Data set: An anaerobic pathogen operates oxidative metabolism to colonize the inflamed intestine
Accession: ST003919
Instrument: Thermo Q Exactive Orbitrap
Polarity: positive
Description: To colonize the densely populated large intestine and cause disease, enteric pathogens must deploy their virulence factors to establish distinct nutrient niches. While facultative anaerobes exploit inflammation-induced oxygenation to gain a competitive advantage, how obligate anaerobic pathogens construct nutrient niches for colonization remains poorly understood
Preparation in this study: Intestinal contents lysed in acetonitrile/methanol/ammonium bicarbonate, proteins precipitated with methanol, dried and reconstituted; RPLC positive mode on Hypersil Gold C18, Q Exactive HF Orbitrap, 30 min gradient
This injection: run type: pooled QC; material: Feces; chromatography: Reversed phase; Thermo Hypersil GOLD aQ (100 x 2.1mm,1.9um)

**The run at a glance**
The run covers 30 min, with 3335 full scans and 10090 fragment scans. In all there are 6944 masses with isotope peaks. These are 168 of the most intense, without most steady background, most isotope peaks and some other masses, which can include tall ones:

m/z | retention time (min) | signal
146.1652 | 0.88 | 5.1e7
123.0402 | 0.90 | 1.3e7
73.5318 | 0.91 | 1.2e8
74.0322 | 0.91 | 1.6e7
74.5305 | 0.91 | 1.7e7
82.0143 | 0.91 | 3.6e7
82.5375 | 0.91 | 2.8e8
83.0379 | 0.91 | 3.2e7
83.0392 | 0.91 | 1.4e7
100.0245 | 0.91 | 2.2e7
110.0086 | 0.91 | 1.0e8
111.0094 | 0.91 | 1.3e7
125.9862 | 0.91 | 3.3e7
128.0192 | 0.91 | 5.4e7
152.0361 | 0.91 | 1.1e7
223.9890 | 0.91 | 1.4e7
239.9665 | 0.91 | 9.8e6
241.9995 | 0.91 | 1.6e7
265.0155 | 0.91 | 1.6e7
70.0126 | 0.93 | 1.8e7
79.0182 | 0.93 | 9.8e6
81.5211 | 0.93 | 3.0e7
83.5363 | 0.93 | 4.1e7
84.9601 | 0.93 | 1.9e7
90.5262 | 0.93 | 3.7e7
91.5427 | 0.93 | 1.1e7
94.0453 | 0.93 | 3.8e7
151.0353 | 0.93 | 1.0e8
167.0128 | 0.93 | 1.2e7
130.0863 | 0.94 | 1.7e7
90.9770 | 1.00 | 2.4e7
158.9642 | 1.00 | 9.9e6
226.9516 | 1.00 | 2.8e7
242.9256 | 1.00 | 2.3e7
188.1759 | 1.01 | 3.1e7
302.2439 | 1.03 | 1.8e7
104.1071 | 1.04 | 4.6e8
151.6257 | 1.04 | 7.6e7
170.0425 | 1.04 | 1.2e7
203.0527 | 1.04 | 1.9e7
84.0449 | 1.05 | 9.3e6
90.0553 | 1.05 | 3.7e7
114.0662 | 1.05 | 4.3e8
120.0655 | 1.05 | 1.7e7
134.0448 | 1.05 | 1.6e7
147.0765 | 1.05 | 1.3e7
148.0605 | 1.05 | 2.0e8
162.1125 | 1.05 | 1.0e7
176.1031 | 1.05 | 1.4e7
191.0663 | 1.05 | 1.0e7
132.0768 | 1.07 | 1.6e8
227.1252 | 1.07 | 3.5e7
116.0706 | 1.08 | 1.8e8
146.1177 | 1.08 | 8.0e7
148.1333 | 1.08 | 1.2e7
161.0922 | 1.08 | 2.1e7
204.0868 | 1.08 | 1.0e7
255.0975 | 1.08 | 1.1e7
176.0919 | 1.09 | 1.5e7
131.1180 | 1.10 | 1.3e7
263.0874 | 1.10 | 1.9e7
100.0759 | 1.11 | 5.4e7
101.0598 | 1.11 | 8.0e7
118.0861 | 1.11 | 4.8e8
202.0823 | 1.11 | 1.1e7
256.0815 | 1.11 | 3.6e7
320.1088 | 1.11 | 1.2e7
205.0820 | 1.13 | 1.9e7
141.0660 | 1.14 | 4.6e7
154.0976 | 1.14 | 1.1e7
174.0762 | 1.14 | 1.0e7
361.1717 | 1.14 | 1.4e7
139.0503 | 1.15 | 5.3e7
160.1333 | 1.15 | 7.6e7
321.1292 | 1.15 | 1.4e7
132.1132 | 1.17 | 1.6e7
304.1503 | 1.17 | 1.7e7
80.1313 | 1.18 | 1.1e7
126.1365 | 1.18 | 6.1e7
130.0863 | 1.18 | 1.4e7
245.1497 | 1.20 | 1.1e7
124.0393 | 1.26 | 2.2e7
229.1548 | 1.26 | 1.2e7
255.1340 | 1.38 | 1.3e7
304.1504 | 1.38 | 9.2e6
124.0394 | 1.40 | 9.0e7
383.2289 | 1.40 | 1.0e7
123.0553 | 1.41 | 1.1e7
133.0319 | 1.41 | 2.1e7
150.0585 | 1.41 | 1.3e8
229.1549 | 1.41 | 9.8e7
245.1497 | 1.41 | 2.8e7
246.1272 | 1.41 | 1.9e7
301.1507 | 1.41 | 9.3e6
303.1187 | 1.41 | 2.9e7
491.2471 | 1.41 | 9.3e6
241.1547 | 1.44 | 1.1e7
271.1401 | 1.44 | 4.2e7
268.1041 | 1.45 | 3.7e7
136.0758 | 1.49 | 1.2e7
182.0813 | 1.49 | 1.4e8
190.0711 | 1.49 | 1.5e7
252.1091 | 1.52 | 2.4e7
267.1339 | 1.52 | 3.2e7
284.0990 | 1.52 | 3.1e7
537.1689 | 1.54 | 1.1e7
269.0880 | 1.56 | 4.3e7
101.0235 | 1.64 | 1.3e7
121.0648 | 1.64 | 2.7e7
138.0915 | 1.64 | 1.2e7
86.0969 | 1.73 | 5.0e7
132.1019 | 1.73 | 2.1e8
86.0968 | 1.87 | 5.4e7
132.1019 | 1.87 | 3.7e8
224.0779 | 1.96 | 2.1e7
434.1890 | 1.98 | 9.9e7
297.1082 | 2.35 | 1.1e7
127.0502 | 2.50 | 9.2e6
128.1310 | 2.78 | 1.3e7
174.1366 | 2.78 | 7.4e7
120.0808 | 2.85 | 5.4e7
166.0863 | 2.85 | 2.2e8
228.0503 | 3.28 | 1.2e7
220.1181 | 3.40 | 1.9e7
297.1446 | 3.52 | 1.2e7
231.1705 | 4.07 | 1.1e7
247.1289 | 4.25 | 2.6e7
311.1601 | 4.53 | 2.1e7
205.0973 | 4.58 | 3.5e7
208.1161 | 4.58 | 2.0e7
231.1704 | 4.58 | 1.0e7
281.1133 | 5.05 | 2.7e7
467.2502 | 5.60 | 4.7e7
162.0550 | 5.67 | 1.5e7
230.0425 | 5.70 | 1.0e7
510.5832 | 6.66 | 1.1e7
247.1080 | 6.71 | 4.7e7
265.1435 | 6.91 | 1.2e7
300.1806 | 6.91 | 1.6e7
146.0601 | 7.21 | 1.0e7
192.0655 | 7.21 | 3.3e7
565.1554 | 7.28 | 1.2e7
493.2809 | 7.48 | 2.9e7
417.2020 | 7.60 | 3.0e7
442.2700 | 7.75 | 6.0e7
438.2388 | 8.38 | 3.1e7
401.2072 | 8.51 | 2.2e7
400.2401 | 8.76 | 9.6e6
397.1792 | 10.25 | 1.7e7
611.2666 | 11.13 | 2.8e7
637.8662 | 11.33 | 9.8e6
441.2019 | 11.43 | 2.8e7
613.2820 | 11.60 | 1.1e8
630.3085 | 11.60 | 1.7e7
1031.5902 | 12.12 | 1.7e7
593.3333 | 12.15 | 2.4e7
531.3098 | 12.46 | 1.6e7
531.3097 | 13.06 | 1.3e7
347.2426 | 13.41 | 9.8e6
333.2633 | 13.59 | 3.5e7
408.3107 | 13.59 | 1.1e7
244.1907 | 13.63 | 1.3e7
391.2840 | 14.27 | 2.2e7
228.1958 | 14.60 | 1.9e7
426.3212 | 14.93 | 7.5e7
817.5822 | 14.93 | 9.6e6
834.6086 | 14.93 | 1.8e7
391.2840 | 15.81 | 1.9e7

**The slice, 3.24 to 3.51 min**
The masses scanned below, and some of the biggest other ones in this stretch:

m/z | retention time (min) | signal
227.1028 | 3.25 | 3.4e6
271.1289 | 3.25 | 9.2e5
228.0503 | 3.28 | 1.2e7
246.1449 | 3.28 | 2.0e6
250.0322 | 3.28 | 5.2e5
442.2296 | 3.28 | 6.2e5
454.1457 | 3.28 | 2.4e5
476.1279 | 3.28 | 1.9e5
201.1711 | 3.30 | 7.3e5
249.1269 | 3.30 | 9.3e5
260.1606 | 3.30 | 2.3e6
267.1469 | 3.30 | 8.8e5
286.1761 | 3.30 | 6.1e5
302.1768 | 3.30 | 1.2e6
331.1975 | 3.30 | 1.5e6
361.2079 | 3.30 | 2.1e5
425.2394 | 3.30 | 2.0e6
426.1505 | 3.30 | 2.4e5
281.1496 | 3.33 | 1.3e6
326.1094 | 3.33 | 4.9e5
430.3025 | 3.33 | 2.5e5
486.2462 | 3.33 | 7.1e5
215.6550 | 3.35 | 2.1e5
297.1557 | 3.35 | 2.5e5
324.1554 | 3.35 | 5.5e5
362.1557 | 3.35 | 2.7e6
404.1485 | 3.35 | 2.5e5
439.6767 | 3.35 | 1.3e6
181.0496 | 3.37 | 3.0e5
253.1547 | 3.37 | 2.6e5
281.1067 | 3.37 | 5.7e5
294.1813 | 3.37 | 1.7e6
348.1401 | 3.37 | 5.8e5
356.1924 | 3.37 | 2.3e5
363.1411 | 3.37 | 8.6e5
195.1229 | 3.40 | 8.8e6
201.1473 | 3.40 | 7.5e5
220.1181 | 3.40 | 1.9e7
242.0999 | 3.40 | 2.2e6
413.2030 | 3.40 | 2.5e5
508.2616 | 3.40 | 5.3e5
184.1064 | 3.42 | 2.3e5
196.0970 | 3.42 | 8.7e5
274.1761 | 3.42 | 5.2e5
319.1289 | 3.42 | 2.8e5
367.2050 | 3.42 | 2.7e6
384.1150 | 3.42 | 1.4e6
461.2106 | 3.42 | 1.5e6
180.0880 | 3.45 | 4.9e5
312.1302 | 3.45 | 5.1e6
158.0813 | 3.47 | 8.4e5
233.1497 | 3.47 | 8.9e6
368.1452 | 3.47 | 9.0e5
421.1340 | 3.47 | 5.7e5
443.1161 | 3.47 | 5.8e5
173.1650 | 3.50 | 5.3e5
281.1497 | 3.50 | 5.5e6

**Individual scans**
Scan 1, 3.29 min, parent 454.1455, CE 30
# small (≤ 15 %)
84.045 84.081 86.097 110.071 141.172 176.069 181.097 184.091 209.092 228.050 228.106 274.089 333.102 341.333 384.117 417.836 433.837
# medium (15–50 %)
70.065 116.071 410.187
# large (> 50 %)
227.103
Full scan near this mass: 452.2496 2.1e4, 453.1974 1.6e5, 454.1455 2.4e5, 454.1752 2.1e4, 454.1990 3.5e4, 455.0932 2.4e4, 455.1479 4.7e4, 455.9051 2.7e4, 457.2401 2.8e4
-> By mass alone: 116.071 C5H10NO2+, 84.081 C5H10N+, 84.045 C4H6NO+, 70.065 C4H8N+. Often a marker: 70.065 (proline immonium); isomers are possible.

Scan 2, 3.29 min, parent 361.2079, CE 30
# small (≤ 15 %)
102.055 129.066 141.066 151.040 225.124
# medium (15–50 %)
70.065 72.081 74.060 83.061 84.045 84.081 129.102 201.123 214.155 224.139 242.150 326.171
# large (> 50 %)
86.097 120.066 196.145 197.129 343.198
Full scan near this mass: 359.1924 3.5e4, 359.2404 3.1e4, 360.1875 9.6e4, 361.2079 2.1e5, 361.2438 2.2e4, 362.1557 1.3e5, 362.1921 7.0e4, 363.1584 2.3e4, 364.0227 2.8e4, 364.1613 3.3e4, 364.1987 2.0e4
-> C15H29N4O6+; most likely C15H28N4O6 as [M+H]+. No structure assigned.
Possible structures for C15H28N4O6 [M+H]+ (probability): Gln-Leu-Thr, CC(C)CC(NC(=O)C(N)CCC(N)=O)C(=O)NC(C(=O)O)C(C)O: 11%; Gln-Ile-Thr, CCC(C)C(NC(=O)C(N)CCC(N)=O)C(=O)NC(C(=O)O)C(C)O: 8%; not listed: 81%
Peaks: 70.065 C4H8N+; 72.081 C4H10N+; 74.060 C3H8NO+; 83.061 C4H7N2+; 84.045 C4H6NO+; 84.081 C5H10N+; 86.097 C5H12N+; 102.055 C4H8NO2+; 120.066 C4H10NO3+; 129.066 C5H9N2O2+; 129.102 C6H13N2O+; 141.066 C6H9N2O2+; 151.040 C8H7O3+; 196.145 C10H18N3O+; 197.129 C10H17N2O2+; 201.123 C9H17N2O3+; 214.155 C10H20N3O2+; 224.139 C11H18N3O2+; 225.124 C11H17N2O3+; 242.150 C11H20N3O3+; 326.171 C15H24N3O5+ (H2O + NH3 lost); 343.198 C15H27N4O5+ (H2O lost)

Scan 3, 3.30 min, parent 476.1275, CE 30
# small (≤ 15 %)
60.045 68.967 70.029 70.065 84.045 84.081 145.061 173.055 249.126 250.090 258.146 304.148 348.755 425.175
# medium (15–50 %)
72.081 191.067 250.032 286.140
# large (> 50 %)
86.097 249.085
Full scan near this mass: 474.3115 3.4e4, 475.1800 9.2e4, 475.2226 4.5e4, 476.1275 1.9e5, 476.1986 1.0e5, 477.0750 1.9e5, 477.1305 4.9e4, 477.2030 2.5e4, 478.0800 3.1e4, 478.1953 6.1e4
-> By mass alone: 145.061 C5H9N2O3+, 86.097 C5H12N+, 84.081 C5H10N+, 84.045 C4H6NO+, 72.081 C4H10N+, 70.065 C4H8N+, 70.029 C3H4NO+, 60.045 C2H6NO+. Often a marker: 86.097 (leucine or isoleucine immonium); isomers are possible.

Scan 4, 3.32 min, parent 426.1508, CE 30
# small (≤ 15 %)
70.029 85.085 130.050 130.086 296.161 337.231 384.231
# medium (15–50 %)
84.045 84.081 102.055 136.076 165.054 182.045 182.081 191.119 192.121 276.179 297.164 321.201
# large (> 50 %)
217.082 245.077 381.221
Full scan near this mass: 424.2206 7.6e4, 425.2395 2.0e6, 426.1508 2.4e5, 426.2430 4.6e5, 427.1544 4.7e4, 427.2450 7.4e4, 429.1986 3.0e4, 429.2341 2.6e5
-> Composition C18H24N3O9+; not identified further. The spectrum may be mixed.
Peaks: 70.029 C3H4NO+; 84.045 C4H6NO+; 84.081 C5H10N+; 102.055 C4H8NO2+; 130.050 C5H8NO3+; 130.086 C6H12NO2+; 136.076 C8H10NO+; 165.054 C9H9O3+; 182.045 C8H8NO4+; 182.081 C9H12NO3+; 191.119 C11H15N2O+; 217.082 C8H13N2O5+; 245.077 C9H13N2O6+; 296.161 C14H22N3O4+

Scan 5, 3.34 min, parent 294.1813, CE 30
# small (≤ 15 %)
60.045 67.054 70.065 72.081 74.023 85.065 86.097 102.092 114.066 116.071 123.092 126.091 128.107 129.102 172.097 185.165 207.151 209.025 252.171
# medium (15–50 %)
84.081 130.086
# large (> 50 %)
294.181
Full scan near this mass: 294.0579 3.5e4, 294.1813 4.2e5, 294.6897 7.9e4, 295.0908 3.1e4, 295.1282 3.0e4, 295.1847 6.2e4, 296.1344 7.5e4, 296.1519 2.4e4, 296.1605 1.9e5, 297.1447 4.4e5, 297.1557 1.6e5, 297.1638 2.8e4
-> Tentative composition C15H24N3O3+. Likely class: Carboxylic acids and derivatives.
Possible structures for C15H24N3O3 [M]+ (probability): CC(=O)NC(CCCC[n+]1ccc(N(C)C)cc1)C(=O)O (in silico): 14%; not listed: 86%
Peaks: 60.045 C2H6NO+; 67.054 C5H7+; 70.065 C4H8N+; 72.081 C4H10N+; 84.081 C5H10N+; 85.065 C5H9O+; 86.097 C5H12N+; 102.092 C5H12NO+; 114.066 C4H8N3O+; 123.092 C7H11N2+; 126.091 C7H12NO+; 129.102 C6H13N2O+; 130.086 C6H12NO2+; 172.097 C8H14NO3+; 294.181 C15H24N3O3+ precursor

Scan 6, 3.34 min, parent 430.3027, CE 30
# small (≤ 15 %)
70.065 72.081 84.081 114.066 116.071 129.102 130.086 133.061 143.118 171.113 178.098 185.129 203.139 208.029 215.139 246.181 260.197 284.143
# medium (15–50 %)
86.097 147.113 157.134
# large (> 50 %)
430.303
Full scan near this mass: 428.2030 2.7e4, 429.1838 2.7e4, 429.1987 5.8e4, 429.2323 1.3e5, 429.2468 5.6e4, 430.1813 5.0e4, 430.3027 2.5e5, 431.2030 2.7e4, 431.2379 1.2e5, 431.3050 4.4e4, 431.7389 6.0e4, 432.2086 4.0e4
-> [M+H]+ of C20H39N5O5; a weak lead is CCC(C)C(N)C(=O)NC(C(=O)NC(C)C(=O)NC(CCCCN)C(=O)O)C(C)C or something close to it. Likely class: Polypeptides.
Peaks: 70.065 C4H8N+; 72.081 C4H10N+; 84.081 C5H10N+; 86.097 C5H12N+; 114.066 C4H8N3O+; 116.071 C5H10NO2+; 129.102 C6H13N2O+; 130.086 C6H12NO2+; 133.061 C4H9N2O3+; 143.118 C7H15N2O+; 147.113 C6H15N2O2+; 157.134 C8H17N2O+; 171.113 C8H15N2O2+; 178.098 C9H12N3O+; 185.129 C9H17N2O2+; 203.139 C9H19N2O3+; 215.139 C10H19N2O3+; 246.181 C11H24N3O3+; 260.197 C12H26N3O3+; 430.303 C20H40N5O5+ precursor

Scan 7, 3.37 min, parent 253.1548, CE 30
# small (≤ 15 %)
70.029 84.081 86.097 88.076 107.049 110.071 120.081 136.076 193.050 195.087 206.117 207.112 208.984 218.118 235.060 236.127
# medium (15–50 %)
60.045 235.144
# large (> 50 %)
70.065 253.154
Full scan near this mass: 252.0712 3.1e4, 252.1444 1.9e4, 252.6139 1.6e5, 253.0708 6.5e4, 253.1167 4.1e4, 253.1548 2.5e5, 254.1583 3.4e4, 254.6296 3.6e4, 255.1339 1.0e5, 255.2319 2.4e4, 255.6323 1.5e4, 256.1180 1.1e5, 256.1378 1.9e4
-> C13H21N2O3+; most likely C13H20N2O3 as [M+H]+. No structure assigned. The spectrum may be mixed.
Possible structures for C13H20N2O3 [M+H]+ (probability): NCCC(O)CNC(=O)CCc1ccc(O)cc1 (in silico): 13%; not listed: 87%
Peaks: 60.045 C2H6NO+; 70.029 C3H4NO+; 70.065 C4H8N+; 84.081 C5H10N+; 88.076 C4H10NO+; 107.049 C7H7O+; 120.081 C8H10N+; 206.117 C12H16NO2+ (CH5NO lost); 235.144 C13H19N2O2+ (H2O lost); 236.127 C13H18NO3+ (NH3 lost); 253.154 C13H21N2O3+ precursor

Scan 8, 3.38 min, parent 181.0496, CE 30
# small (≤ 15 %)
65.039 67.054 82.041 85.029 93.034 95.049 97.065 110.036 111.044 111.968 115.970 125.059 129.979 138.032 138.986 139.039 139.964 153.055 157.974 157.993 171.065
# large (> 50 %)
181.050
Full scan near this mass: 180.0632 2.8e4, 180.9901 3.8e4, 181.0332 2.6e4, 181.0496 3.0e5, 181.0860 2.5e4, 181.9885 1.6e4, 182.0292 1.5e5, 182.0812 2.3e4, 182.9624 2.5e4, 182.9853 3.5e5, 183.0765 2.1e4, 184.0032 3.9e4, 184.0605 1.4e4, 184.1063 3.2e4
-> [M+H-H2O]+ of C9H10O5; a weak lead is Syringic acid, COc1cc(C(=O)O)cc(OC)c1O or something close to it. Likely class: Benzene and substituted derivatives.
Possible structures for C9H10O5 [M+H-H2O]+ (probability): Syringic acid, COc1cc(C(=O)O)cc(OC)c1O: 43%; 3-Hydroxy-4,5-dimethoxybenzoic acid, COc1cc(C(=O)O)cc(O)c1OC: 4%; not listed: 53%
Peaks: 65.039 C5H5+; 67.054 C5H7+; 85.029 C4H5O2+ (C5H4O2 lost); 93.034 C6H5O+ (C3H4O3 lost); 95.049 C6H7O+ (C3H2O3 lost); 97.065 C6H9O+ (C3O3 lost); 110.036 C6H6O2+•; 111.044 C6H7O2+ (C3H2O2 lost); 125.059 C7H9O2+ (C2O2 lost); 138.032 C7H6O3+•; 139.039 C7H7O3+ (C2H2O lost); 153.055 C8H9O3+ (CO lost); 181.050 C9H9O4+ precursor

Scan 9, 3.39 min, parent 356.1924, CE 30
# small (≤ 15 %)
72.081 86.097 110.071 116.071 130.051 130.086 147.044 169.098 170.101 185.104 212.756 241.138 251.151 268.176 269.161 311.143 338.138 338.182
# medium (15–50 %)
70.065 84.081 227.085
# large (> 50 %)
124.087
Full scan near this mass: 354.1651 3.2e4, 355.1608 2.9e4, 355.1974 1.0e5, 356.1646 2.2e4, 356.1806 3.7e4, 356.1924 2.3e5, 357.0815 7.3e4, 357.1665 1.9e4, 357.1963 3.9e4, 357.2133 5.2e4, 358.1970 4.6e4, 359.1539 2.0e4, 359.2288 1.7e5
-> Mass differences fit H2O to 338.182. By mass alone: 169.098 C8H13N2O2+, 130.086 C6H12NO2+, 124.087 C6H10N3+, 110.071 C5H8N3+, 86.097 C5H12N+, 84.081 C5H10N+, 70.065 C4H8N+. Often a marker: 84.081 (lysine or pipecolate immonium), 70.065 (proline immonium); isomers are possible. Tentative formulas, best first: C21H24F2N3+, score 0.48; C15H26N5O5+, score 0.29.

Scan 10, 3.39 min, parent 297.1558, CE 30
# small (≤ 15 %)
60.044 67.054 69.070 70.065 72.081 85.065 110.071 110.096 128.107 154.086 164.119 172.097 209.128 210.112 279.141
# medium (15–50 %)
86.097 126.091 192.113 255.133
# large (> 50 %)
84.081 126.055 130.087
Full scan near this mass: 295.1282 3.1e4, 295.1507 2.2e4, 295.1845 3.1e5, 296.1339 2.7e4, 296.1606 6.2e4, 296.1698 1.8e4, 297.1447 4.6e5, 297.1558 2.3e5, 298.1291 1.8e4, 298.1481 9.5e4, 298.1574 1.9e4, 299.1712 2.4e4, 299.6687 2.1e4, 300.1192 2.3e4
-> C13H21N4O4+; most likely C13H20N4O4 as [M+H]+. No structure assigned. Likely class: Carboxylic acids and derivatives. The spectrum may be mixed.
Peaks: 60.044 C2H6NO+; 67.054 C5H7+; 69.070 C5H9+; 70.065 C4H8N+; 72.081 C4H10N+; 84.081 C5H10N+; 85.065 C5H9O+; 86.097 C5H12N+; 110.071 C5H8N3+; 110.096 C7H12N+; 126.055 C6H8NO2+; 126.091 C7H12NO+; 128.107 C7H14NO+; 130.087 C6H12NO2+; 154.086 C8H12NO2+; 164.119 C9H14N3+; 172.097 C8H14NO3+; 192.113 C10H14N3O+; 209.128 C11H17N2O2+ (C2H4N2O2 lost); 255.133 C12H19N2O4+ (CH2N2 lost)

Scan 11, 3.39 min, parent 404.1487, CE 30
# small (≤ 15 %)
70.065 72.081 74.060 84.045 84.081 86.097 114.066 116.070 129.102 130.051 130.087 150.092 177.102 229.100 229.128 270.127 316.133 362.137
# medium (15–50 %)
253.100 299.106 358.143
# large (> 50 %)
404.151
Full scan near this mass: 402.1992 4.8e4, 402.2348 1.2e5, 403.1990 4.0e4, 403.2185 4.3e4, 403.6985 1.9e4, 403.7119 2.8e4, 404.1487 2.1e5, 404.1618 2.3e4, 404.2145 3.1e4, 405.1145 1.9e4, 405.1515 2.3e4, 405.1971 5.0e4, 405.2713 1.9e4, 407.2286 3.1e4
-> Mass differences fit C2H2O to 362.137, CH2O2 to 358.143. Tentative formulas, best first: C16H26N3O7S+, score 0.85. If right, neutral C16H25N3O7S, [M+H]+. Assuming C16H26N3O7S+: assigned ions: 362.137 C14H24N3O6S+, 358.143 C15H24N3O5S+, 316.133 C13H22N3O4S+, 299.106 C13H19N2O4S+, 270.127 C12H20N3O2S+, 253.100 C12H17N2O2S+, 229.100 C10H17N2O2S+, 177.102 C10H13N2O+, 150.092 C9H12NO+, 130.087 C6H12NO2+, 130.051 C5H8NO3+, 129.102 C6H13N2O+, 116.070 C5H10NO2+, 114.066 C4H8N3O+, 86.097 C5H12N+, 84.081 C5H10N+, 84.045 C4H6NO+, 74.060 C3H8NO+, 72.081 C4H10N+, 70.065 C4H8N+.

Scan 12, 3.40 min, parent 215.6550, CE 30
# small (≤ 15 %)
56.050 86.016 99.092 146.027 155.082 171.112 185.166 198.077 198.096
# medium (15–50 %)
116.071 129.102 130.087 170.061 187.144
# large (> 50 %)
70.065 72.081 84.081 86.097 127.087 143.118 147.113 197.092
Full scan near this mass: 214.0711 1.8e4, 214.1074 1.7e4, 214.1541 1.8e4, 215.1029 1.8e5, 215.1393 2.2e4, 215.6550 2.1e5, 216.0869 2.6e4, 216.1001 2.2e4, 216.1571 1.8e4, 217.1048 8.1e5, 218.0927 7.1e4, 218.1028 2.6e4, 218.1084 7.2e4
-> Not annotated. The spectrum may be mixed.

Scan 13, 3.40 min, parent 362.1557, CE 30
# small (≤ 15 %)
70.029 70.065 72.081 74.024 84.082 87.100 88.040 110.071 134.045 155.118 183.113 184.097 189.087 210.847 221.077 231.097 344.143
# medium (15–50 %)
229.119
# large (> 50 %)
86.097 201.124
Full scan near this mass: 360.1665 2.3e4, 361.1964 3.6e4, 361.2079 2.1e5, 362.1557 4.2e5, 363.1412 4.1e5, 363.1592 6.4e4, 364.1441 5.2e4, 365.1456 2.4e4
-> C14H24N3O8+; most likely C14H23N3O8 as [M+H]+. No structure assigned. Likely class: Peptidomimetics.
Possible structures for C14H23N3O8 [M+H]+ (probability): Asp-Ile-Asp, CCC(C)C(NC(=O)C(N)CC(=O)O)C(=O)NC(CC(=O)O)C(=O)O: 10%; Asp-Leu-Asp, CC(C)CC(NC(=O)C(N)CC(=O)O)C(=O)NC(CC(=O)O)C(=O)O: 8%; CC(C)CC(NC(=O)CC(N)C(=O)O)C(=O)NC(CC(=O)O)C(=O)O (in silico): 4%; not listed: 78%
Peaks: 70.065 C4H8N+; 72.081 C4H10N+; 84.082 C5H10N+; 86.097 C5H12N+; 155.118 C8H15N2O+; 183.113 C9H15N2O2+; 184.097 C9H14NO3+; 201.124 C9H17N2O3+; 229.119 C10H17N2O4+

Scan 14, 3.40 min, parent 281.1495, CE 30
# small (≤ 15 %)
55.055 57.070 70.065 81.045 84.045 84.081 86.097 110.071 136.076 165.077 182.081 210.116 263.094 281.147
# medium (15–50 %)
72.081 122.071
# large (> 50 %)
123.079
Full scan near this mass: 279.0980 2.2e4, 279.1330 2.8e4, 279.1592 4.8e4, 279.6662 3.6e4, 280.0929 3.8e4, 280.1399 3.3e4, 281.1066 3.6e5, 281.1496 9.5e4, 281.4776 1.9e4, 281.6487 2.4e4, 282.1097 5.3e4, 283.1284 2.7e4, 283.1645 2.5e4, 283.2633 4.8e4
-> Tentative composition C14H21N2O4+. A better scan would help confirm this. The spectrum may be mixed.

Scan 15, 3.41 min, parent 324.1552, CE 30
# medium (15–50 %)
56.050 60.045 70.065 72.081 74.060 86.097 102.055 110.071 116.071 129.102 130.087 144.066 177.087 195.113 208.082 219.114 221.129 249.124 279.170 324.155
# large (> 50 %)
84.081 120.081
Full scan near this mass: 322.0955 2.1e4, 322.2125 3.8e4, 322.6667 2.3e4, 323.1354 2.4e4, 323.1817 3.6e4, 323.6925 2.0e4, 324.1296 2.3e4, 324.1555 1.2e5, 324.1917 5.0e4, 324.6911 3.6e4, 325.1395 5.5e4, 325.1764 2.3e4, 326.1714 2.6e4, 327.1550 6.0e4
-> [M+H]+ of C15H21N3O5; a weak lead is Phe-Ala-Ser, CC(NC(=O)C(N)Cc1ccccc1)C(=O)NC(CO)C(=O)O or something close to it. The spectrum may be mixed.
Peaks: 56.050 C3H6N+; 60.045 C2H6NO+; 70.065 C4H8N+; 72.081 C4H10N+; 74.060 C3H8NO+; 84.081 C5H10N+; 86.097 C5H12N+; 102.055 C4H8NO2+; 110.071 C5H8N3+; 116.071 C5H10NO2+; 120.081 C8H10N+; 129.102 C6H13N2O+; 130.087 C6H12NO2+; 144.066 C6H10NO3+; 177.087 C6H13N2O4+; 195.113 C10H15N2O2+; 219.114 C12H15N2O2+; 221.129 C12H17N2O2+; 249.124 C13H17N2O3+ (C2H5NO2 lost); 324.155 C15H22N3O5+ precursor

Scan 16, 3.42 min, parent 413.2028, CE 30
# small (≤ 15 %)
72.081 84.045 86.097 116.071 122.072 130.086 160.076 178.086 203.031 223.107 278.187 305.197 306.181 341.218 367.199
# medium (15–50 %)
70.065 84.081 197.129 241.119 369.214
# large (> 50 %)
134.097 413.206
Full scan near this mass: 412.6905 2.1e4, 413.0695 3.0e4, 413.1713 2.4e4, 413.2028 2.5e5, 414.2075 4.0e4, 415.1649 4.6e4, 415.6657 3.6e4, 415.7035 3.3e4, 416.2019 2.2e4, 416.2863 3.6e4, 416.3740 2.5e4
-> Mass differences fit CO2 to 369.214, CH2O2 to 367.199. Tentative formulas, best first: C18H29N4O7+, score 0.68. If right, neutral C18H28N4O7, [M+H]+. Assuming C18H29N4O7+: fragment formulas: 369.214 C17H29N4O5+, 367.199 C17H27N4O5+, 341.218 C16H29N4O4+, 306.181 C16H24N3O3+, 278.187 C15H24N3O2+, 241.119 C11H17N2O4+, 223.107 C11H15N2O3+, 203.031 C6H7N2O6+, 197.129 C10H17N2O2+, 178.086 C10H12NO2+, 160.076 C10H10NO+, 134.097 C9H12N+, 130.086 C6H12NO2+, 122.072 C6H8N3+, 116.071 C5H10NO2+, 86.097 C5H12N+, 84.081 C5H10N+, 84.045 C4H6NO+, 72.081 C4H10N+, 70.065 C4H8N+.

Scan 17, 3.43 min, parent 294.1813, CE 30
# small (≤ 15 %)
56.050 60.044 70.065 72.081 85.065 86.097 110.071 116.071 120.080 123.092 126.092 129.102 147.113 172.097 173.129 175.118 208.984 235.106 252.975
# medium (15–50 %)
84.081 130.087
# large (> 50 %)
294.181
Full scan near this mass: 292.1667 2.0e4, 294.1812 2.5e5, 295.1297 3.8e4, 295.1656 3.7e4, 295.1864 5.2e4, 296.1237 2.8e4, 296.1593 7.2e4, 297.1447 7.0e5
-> Tentative composition C15H24N3O3+. Likely class: Carboxylic acids and derivatives.
Possible structures for C15H24N3O3 [M]+ (probability): CC(=O)NC(CCCC[n+]1ccc(N(C)C)cc1)C(=O)O (in silico): 14%; not listed: 86%
Peaks: 56.050 C3H6N+; 60.044 C2H6NO+; 70.065 C4H8N+; 72.081 C4H10N+; 84.081 C5H10N+; 85.065 C5H9O+; 86.097 C5H12N+; 110.071 C5H8N3+; 116.071 C5H10NO2+; 120.080 C8H10N+; 123.092 C7H11N2+; 126.092 C7H12NO+; 129.102 C6H13N2O+; 130.087 C6H12NO2+; 147.113 C6H15N2O2+; 172.097 C8H14NO3+; 173.129 C8H17N2O2+; 294.181 C15H24N3O3+ precursor

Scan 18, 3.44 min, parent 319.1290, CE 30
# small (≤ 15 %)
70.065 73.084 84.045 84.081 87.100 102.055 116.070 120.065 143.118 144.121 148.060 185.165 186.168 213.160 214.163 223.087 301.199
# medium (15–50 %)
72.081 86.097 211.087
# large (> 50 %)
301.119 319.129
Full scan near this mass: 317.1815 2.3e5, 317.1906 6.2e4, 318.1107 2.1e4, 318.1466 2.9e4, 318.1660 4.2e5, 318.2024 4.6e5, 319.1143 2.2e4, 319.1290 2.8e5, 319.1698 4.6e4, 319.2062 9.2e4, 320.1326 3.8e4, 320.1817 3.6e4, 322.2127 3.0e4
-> C16H19N2O5+; most likely C16H18N2O5 as [M+H]+. No structure assigned. A better scan would help confirm this.
Possible structures for C16H18N2O5 [M+H]+ (probability): 1-(9H-pyrido[3,4-b]indol-1-yl)pentane-1,2,3,4,5-pentol, OCC(O)C(O)C(O)C(O)c1nccc2c1[nH]c1ccccc12 (in silico): 8%; OCc1cc2c([nH]c3ccccc32)c(C(O)C(O)C(O)CO)n1: 4%; 1-(1H-perimidin-2-yl)pentane-1,2,3,4,5-pentol, OCC(O)C(O)C(O)C(O)C1=Nc2cccc3cccc(c23)N1: 3%; not listed: 85%
Peaks: 70.065 C4H8N+; 72.081 C4H10N+; 84.045 C4H6NO+; 84.081 C5H10N+; 86.097 C5H12N+; 102.055 C4H8NO2+; 116.070 C5H10NO2+; 120.065 C4H10NO3+; 148.060 C5H10NO4+; 211.087 C13H11N2O+; 223.087 C14H11N2O+; 301.119 C16H17N2O4+ (H2O lost); 319.129 C16H19N2O5+ precursor

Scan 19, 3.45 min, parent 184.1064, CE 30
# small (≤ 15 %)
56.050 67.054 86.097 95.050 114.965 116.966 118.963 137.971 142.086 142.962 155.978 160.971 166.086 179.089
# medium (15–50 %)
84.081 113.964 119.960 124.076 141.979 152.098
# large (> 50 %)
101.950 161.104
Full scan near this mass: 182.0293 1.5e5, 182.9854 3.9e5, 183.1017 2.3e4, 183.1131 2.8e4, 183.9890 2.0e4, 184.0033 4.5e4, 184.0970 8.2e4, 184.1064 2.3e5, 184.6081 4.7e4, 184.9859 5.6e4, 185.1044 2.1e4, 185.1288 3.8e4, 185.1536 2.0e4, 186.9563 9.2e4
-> By mass alone: 142.086 C7H12NO2+, 124.076 C7H10NO+, 86.097 C5H12N+, 84.081 C5H10N+, 67.054 C5H7+, 56.050 C3H6N+. Often a marker: 84.081 (lysine or pipecolate immonium); isomers are possible.

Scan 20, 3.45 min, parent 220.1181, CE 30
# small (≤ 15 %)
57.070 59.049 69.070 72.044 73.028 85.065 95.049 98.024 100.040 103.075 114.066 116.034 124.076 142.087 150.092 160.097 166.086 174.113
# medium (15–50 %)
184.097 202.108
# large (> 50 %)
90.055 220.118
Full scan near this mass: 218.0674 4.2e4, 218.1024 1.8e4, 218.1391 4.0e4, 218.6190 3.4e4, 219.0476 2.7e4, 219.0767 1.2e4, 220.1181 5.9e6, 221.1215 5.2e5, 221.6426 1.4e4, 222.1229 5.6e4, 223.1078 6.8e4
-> Neutral formula C9H17NO5 ([M+H]+); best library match pantothenic acid, SMILES CC(C)(CO)C(O)C(=O)NCCC(=O)O. (Organic oxygen compounds > Organooxygen compounds).
Peaks: 57.070 C4H9+; 59.049 C3H7O+; 69.070 C5H9+; 72.044 C3H6NO+; 73.028 C3H5O2+; 85.065 C5H9O+; 90.055 C3H8NO2+; 95.049 C6H7O+; 98.024 C4H4NO2+; 100.040 C4H6NO2+; 103.075 C5H11O2+ (piece *C(O)C(C)(C)CO); 116.034 C4H6NO3+ (piece *C(=O)NCCC(=O)O); 124.076 C7H10NO+; 142.087 C7H12NO2+ (C2H6O3 lost); 160.097 C7H14NO3+ (piece *CNC(=O)C(O)C(C)(C)CO); 166.086 C9H12NO2+ (3 H2O lost); 174.113 C8H16NO3+ (CH2O2 lost); 184.097 C9H14NO3+ (2 H2O lost); 202.108 C9H16NO4+ (H2O lost); 220.118 C9H18NO5+ precursor

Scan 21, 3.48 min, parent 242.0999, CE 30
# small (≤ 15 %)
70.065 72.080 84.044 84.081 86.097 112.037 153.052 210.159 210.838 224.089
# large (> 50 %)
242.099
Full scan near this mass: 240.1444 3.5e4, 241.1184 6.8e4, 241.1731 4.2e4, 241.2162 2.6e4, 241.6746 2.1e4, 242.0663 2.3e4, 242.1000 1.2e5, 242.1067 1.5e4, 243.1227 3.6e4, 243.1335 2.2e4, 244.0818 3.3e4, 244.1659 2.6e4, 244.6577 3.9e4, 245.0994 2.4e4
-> Elutes with scan 20, and together they fit one molecule, C9H17NO5, as [M+H]+ there and [M+Na]+ here. Tentatively pantothenic acid, CC(C)(CO)C(O)C(=O)NCCC(=O)O (C9H17NO5, [M+Na]+).
Possible structures for C9H17NO5 [M+Na]+ (probability): pantothenic acid, CC(C)(CO)C(O)C(=O)NCCC(=O)O: 61%; not listed: 39%
Peaks: 70.065 C4H8N+; 72.080 C4H10N+; 84.044 C4H6NO+; 84.081 C5H10N+; 86.097 C5H12N+; 112.037 C3H7NNaO2+; 153.052 C6H10NaO3+ (C3H7NO2 lost); 224.089 C9H15NNaO4+ (H2O lost); 242.099 C9H17NNaO5+ precursor

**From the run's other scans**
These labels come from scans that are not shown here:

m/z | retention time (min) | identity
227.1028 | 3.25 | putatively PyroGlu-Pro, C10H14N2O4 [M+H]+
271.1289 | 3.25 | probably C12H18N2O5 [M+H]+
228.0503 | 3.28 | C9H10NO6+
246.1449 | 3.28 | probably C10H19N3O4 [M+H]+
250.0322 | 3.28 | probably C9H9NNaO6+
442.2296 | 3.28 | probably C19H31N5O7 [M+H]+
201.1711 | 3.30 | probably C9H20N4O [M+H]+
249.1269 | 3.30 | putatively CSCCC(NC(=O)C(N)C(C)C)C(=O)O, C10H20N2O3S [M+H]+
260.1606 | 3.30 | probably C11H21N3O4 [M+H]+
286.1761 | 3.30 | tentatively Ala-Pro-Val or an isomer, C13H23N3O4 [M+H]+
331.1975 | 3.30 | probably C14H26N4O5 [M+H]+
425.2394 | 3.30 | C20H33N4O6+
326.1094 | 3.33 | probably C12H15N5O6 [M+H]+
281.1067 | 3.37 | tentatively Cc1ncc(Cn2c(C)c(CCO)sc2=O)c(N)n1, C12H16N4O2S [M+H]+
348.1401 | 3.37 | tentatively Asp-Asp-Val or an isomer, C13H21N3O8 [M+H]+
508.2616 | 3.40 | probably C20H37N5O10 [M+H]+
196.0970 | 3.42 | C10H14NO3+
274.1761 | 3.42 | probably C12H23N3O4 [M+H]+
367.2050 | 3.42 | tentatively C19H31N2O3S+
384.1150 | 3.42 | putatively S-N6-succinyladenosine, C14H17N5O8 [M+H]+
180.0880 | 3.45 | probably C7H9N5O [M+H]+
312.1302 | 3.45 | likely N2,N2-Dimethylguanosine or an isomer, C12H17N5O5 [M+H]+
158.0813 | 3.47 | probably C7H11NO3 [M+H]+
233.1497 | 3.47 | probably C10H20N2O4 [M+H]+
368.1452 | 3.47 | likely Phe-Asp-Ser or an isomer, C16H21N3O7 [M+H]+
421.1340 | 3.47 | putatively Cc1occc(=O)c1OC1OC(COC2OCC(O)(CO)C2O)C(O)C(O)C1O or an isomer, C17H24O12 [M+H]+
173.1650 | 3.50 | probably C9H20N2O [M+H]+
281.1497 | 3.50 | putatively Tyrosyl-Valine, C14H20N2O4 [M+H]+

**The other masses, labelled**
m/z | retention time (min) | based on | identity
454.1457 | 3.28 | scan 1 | unlabelled
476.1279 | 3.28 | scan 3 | unlabelled
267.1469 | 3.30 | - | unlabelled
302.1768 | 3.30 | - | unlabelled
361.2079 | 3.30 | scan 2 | probably C15H28N4O6 [M+H]+
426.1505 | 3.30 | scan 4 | C18H24N3O9+ (the spectrum may be mixed)
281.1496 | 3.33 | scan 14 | tentatively C14H21N2O4+ (the spectrum may be mixed)
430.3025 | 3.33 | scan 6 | tentatively CCC(C)C(N)C(=O)NC(C(=O)NC(C)C(=O)NC(CCCCN)C(=O)O)C(C)C or an isomer, C20H39N5O5 [M+H]+
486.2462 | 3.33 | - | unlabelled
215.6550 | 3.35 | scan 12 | unlabelled
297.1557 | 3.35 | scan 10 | probably C13H20N4O4 [M+H]+ (the spectrum may be mixed)
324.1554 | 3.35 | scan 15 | tentatively Phe-Ala-Ser or an isomer, C15H21N3O5 [M+H]+ (the spectrum may be mixed)
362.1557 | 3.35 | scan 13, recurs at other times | probably C14H23N3O8 [M+H]+ (perhaps background, or a peak's tail)
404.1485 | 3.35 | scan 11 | unlabelled
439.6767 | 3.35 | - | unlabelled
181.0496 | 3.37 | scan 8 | tentatively Syringic acid or an isomer, C9H10O5 [M+H-H2O]+
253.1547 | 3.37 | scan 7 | probably C13H20N2O3 [M+H]+ (the spectrum may be mixed)
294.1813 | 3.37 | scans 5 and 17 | tentatively C15H24N3O3+
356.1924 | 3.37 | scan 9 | unlabelled
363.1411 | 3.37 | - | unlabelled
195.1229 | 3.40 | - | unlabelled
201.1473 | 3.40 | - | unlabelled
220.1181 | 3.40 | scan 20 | putatively pantothenic acid, C9H17NO5 [M+H]+
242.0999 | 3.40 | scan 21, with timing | probably [M+Na]+ of the molecule that gives 220.1181 (putatively pantothenic acid)
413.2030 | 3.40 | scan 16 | unlabelled
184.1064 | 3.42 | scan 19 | unlabelled
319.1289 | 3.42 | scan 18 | probably C16H18N2O5 [M+H]+
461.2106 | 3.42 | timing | probably [2M+Na]+ of the molecule that gives 220.1181 (putatively pantothenic acid)
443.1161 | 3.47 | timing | probably [M+Na]+ of the molecule that gives 421.1340 (C17H24O12)

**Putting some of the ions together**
- At 3.40 min, 3 masses probably come from one molecule, putatively pantothenic acid (C9H17NO5): 220.1181 [M+H]+, 242.0999 [M+Na]+ and 461.2106 [2M+Na]+.
- At 3.47 min, 2 masses probably come from one molecule, putatively Cc1occc(=O)c1OC1OC(COC2OCC(O)(CO)C2O)C(O)C(O)C1O or an isomer (C17H24O12): 421.1340 [M+H]+ and 443.1161 [M+Na]+.